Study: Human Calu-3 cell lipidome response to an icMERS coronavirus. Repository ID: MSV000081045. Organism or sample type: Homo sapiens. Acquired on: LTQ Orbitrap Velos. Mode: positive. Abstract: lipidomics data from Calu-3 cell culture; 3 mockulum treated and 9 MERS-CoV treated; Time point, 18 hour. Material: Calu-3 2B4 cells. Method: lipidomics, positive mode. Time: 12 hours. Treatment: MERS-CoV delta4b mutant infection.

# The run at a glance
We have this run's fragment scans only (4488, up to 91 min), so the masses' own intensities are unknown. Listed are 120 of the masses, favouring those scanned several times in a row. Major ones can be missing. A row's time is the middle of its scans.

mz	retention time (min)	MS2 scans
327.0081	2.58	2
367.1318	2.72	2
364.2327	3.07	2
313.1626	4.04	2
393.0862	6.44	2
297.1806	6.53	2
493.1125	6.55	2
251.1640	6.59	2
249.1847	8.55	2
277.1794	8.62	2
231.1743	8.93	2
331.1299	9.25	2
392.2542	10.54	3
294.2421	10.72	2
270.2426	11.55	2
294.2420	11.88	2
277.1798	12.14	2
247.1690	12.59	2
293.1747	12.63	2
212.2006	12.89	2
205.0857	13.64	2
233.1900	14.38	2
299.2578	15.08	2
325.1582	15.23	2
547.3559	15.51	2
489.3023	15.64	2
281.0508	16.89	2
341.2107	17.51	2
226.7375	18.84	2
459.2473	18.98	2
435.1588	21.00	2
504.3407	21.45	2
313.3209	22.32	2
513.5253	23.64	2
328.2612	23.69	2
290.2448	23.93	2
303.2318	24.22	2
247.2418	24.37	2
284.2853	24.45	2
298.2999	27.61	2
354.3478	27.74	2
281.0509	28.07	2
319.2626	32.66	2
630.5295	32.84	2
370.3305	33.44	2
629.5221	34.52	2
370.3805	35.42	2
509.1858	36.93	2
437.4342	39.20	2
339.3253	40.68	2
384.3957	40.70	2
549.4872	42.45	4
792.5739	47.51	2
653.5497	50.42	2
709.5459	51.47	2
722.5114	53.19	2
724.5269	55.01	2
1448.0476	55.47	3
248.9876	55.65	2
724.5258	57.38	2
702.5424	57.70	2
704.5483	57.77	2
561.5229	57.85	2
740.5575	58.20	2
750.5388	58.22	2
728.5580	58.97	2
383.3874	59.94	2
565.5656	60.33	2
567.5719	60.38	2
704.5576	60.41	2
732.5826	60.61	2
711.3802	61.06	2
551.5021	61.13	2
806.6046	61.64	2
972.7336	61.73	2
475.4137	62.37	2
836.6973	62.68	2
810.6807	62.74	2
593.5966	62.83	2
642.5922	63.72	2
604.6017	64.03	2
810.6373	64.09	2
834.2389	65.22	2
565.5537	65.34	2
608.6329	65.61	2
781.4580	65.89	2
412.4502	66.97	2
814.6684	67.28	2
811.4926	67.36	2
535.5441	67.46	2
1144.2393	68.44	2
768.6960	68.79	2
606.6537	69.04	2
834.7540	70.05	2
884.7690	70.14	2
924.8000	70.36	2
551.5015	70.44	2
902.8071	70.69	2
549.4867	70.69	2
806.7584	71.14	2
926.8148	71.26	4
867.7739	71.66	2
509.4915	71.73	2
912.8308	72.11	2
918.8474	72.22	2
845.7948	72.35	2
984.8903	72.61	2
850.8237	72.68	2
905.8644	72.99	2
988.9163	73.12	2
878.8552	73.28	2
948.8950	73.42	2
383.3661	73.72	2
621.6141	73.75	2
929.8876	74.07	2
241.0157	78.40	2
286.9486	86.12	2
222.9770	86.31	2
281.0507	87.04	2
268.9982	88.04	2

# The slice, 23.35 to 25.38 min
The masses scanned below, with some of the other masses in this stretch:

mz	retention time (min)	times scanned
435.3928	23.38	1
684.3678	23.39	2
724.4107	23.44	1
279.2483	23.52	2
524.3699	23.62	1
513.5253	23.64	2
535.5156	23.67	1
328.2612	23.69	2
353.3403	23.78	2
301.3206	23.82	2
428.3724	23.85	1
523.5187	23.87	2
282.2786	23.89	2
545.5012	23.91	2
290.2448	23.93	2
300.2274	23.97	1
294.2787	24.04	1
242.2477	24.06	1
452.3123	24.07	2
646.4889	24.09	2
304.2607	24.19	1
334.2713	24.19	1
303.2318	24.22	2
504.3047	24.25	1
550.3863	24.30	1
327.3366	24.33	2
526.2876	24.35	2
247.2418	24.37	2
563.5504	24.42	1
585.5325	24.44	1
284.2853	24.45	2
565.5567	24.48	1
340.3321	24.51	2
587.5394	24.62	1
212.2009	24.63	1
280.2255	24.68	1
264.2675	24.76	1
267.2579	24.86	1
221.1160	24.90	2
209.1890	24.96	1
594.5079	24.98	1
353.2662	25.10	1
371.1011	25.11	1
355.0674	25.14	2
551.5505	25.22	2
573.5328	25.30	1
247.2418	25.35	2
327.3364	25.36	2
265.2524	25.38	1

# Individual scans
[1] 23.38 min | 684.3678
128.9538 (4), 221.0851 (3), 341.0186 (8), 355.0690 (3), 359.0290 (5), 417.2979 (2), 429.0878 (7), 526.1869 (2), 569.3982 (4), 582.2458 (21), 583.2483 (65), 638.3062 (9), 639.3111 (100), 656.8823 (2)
Likely siloxane background ion. This scan alone may not settle the call.

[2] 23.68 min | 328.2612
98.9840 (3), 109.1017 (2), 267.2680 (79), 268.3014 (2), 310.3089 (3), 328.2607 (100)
Tentatively the lipid FA 20:3 amide (C20H35NO, [M+Na]+). Another ion of the same compound would help confirm this.

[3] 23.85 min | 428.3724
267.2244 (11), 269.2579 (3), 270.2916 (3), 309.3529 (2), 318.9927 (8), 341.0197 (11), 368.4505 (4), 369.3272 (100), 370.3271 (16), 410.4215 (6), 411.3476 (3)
Ion formula probably C25H50NO4+.

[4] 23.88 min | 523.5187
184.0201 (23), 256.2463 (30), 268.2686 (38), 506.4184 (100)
Composition C33H67N2O2+; not identified further. This scan alone may not settle the call. Much of the strong signal is not assigned to this ion.

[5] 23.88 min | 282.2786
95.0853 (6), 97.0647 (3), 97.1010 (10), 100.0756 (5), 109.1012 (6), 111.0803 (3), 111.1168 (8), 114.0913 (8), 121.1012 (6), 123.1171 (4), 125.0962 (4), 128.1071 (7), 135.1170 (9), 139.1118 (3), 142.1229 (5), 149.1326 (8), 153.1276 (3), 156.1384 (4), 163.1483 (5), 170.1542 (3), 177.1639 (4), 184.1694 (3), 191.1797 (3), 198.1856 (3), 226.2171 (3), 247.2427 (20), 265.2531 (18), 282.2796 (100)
C18H35NO, seen as [M+H]+: FA 18:1 amide.
Assigned peaks: 95.0853 C7H11+; 97.0647 C6H9O+; 97.1010 C7H13+; 100.0756 C5H10NO+; 109.1012 C8H13+; 111.0803 C7H11O+; 111.1168 C8H15+; 114.0913 C6H12NO+; 121.1012 C9H13+; 123.1171 C9H15+; 125.0962 C8H13O+; 128.1071 C7H14NO+; 135.1170 C10H15+; 139.1118 C9H15O+; 142.1229 C8H16NO+; 149.1326 C11H17+; 153.1276 C10H17O+; 156.1384 C9H18NO+; 170.1542 C10H20NO+; 184.1694 C11H22NO+; 198.1856 C12H24NO+; 226.2171 C14H28NO+; 247.2427 C18H31+; 265.2531 C18H33O+; 282.2796 C18H36NO+ (precursor)

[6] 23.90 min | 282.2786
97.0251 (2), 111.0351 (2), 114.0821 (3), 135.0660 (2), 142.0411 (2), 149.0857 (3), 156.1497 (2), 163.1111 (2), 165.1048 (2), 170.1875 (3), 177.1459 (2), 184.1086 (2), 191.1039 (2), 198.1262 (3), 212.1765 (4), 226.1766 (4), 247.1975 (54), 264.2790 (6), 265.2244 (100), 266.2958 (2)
Ion formula probably C18H36NO+. Much of the strong signal is not assigned to this ion.

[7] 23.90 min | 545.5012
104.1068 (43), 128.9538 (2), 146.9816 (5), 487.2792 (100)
Ion formula probably C33H66N2NaO2+. Another ion of the same compound would help confirm this. Much of the strong signal is not assigned to this ion.

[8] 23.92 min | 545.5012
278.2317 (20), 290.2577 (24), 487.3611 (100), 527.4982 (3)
Composition C33H66N2NaO2+; not identified further. Another ion of the same compound would help confirm this. Much of the strong signal is not assigned to this ion.

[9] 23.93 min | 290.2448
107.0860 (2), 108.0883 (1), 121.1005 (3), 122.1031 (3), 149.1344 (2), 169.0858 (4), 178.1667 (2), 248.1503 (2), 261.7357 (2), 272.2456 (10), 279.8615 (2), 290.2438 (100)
Ion formula probably C17H33NNaO+. Another ion of the same compound would help confirm this.

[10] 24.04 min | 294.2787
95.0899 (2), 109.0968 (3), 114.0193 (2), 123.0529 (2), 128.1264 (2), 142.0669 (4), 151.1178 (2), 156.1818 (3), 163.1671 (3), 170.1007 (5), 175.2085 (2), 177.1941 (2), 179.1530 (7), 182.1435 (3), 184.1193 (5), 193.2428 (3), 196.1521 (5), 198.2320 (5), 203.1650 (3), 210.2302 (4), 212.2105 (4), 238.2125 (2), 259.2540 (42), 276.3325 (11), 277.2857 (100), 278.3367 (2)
Composition C19H36NO+; not identified further. This scan alone may not settle the call. Much of the strong signal is not assigned to this ion.

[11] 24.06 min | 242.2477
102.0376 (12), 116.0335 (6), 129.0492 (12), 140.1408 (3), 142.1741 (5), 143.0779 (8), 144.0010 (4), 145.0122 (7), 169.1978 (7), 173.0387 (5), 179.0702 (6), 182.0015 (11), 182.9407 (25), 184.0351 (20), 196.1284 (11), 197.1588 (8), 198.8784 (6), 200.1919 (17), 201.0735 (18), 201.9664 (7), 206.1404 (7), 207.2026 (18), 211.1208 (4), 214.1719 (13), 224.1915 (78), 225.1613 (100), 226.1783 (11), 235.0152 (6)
Ion formula probably C15H32NO+. This scan alone may not settle the call.

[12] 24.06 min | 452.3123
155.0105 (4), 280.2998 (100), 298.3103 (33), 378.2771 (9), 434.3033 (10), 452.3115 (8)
Tentatively the lipid LPE O-17:1 (C22H46NO6P, [M+H]+). This scan alone may not settle the call.
Assigned peaks: 280.2998 C19H38N+; 298.3103 C19H40NO+; 378.2771 C19H41NO4P+; 434.3033 C22H45NO5P+; 452.3115 C22H47NO6P+ (precursor)

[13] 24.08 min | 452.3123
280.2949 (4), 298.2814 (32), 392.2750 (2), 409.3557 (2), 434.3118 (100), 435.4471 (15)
Composition C22H47NO6P+; not identified further. This scan alone may not settle the call. Much of the strong signal is not assigned to this ion.

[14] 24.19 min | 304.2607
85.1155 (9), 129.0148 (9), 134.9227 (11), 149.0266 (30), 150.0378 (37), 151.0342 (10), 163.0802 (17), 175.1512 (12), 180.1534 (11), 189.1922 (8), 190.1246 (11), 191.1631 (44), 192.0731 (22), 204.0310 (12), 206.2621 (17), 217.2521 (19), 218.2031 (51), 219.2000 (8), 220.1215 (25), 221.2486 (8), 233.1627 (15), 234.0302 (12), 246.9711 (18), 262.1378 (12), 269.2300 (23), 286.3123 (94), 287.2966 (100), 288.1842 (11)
Composition C18H35NNaO+; not identified further. Another ion of the same compound would help confirm this.

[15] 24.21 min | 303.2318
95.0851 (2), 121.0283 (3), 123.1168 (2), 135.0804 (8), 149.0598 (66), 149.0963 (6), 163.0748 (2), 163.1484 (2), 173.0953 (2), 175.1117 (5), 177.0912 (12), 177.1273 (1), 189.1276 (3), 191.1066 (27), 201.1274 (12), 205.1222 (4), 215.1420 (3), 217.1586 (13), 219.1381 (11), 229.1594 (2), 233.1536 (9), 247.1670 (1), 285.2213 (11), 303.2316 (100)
Composition C20H31O2+; not identified further.
Assigned peaks: 135.0804 C9H11O+; 149.0598 C9H9O2+; 149.0963 C10H13O+; 175.1117 C12H15O+; 177.0912 C11H13O2+; 189.1276 C13H17O+; 191.1066 C12H15O2+; 201.1274 C14H17O+; 205.1222 C13H17O2+; 217.1586 C15H21O+; 219.1381 C14H19O2+; 233.1536 C15H21O2+; 285.2213 C20H29O+; 303.2316 C20H31O2+ (precursor)

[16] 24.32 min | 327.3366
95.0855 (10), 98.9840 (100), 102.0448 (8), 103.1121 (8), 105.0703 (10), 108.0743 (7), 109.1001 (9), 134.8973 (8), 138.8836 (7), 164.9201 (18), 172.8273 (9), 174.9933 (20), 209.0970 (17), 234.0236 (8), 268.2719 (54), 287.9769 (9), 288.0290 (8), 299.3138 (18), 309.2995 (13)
Low-mass fragments fit 105.0703 C8H9+, 103.1121 C6H15O+, 95.0855 C7H11+.

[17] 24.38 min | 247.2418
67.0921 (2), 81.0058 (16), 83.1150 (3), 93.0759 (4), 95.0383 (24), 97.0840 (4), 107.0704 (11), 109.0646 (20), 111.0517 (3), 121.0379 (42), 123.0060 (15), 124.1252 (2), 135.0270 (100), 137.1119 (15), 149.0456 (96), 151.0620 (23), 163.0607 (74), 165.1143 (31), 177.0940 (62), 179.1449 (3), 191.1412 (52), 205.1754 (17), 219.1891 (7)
Composition C18H31+; not identified further. This scan alone may not settle the call. Much of the strong signal is not assigned to this ion.

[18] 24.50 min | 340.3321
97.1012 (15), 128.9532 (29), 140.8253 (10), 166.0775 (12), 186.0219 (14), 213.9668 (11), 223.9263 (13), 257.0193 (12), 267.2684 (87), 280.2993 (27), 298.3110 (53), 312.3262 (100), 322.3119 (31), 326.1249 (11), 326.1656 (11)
Tentative formulas, best first: C20H42N3O+, score 0.63. If right, neutral C20H41N3O, [M+H]+. Under C20H42N3O+: assigned ions: 298.3110 C19H40NO+, 280.2993 C19H38N+, 267.2684 C18H35O+, 97.1012 C7H13+.

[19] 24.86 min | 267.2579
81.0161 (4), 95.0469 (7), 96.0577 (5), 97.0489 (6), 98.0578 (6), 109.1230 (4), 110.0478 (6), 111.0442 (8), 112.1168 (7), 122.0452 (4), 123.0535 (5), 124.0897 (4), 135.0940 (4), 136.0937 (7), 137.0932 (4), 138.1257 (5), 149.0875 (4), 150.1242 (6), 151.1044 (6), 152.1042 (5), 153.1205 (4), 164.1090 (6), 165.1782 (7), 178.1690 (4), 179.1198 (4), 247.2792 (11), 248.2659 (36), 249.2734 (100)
Not annotated.

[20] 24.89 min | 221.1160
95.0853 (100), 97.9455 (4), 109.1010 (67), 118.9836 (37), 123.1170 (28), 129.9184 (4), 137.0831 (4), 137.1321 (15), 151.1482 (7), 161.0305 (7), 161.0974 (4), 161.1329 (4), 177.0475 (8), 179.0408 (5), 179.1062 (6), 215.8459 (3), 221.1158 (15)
Low-mass fragments fit 137.1321 C10H17+, 123.1170 C9H15+, 109.1010 C8H13+, 95.0853 C7H11+.

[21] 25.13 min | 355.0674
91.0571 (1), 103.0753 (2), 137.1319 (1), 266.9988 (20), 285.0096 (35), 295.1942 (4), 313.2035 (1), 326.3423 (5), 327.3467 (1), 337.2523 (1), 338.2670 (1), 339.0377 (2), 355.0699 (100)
Likely siloxane background ion.

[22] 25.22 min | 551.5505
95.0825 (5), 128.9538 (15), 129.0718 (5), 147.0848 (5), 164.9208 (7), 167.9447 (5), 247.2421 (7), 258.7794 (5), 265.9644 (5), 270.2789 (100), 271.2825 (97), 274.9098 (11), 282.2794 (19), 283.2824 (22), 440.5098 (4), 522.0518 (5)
Ion formula probably C35H71N2O2+. Much of the strong signal is not assigned to this ion.

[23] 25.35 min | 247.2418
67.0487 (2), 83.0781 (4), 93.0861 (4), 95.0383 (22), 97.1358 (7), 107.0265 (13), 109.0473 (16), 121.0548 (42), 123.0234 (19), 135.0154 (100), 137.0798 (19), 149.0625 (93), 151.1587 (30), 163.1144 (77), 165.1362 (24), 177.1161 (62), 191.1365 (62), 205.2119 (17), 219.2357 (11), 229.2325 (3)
Composition C18H31+; not identified further. This scan alone may not settle the call. Much of the strong signal is not assigned to this ion.

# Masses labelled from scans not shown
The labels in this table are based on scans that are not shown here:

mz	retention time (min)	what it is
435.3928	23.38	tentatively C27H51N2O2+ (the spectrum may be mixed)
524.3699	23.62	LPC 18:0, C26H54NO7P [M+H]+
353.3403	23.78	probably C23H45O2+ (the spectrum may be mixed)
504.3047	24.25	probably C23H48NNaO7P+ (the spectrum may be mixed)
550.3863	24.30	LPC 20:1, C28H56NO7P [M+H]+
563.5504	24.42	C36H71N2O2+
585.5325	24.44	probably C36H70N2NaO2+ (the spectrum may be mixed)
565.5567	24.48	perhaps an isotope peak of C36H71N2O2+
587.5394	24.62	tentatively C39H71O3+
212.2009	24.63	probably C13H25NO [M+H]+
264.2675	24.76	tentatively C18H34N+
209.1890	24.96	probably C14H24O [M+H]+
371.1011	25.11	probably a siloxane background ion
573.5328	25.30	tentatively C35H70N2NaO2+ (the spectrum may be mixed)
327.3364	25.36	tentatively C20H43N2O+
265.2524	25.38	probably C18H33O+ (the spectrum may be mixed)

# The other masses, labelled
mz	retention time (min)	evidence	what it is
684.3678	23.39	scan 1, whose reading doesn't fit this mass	unassigned
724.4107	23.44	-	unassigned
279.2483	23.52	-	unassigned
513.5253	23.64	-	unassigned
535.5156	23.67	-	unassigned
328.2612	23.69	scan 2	tentatively FA 20:3 amide, C20H35NO [M+Na]+
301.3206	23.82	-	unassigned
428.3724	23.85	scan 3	tentatively C25H50NO4+
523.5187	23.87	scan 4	probably C33H67N2O2+ (the spectrum may be mixed)
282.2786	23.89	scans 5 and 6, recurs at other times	putatively FA 18:1 amide, C18H35NO [M+H]+, usually a lab contaminant (perhaps background, or a peak's tail)
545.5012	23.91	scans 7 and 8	tentatively C33H66N2NaO2+ (the spectrum may be mixed)
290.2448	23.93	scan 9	tentatively C17H33NNaO+
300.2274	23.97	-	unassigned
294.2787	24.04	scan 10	probably C19H36NO+ (the spectrum may be mixed)
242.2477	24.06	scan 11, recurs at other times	tentatively C15H32NO+ (perhaps background, or a peak's tail)
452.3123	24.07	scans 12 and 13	tentatively LPE O-17:1, C22H46NO6P [M+H]+
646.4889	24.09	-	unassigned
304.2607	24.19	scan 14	probably C18H35NNaO+
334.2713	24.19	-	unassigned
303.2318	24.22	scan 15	C20H31O2+
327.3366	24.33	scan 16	unassigned
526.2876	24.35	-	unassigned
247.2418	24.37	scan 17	probably C18H31+ (the spectrum may be mixed)
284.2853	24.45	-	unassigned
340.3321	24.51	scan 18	unassigned
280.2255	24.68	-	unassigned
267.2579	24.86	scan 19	unassigned
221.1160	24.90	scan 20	unassigned
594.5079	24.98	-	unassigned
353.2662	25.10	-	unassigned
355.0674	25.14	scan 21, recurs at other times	probably a siloxane background ion (perhaps background, or a peak's tail)
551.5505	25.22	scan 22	tentatively C35H71N2O2+ (the spectrum may be mixed)
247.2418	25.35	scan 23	probably C18H31+ (the spectrum may be mixed)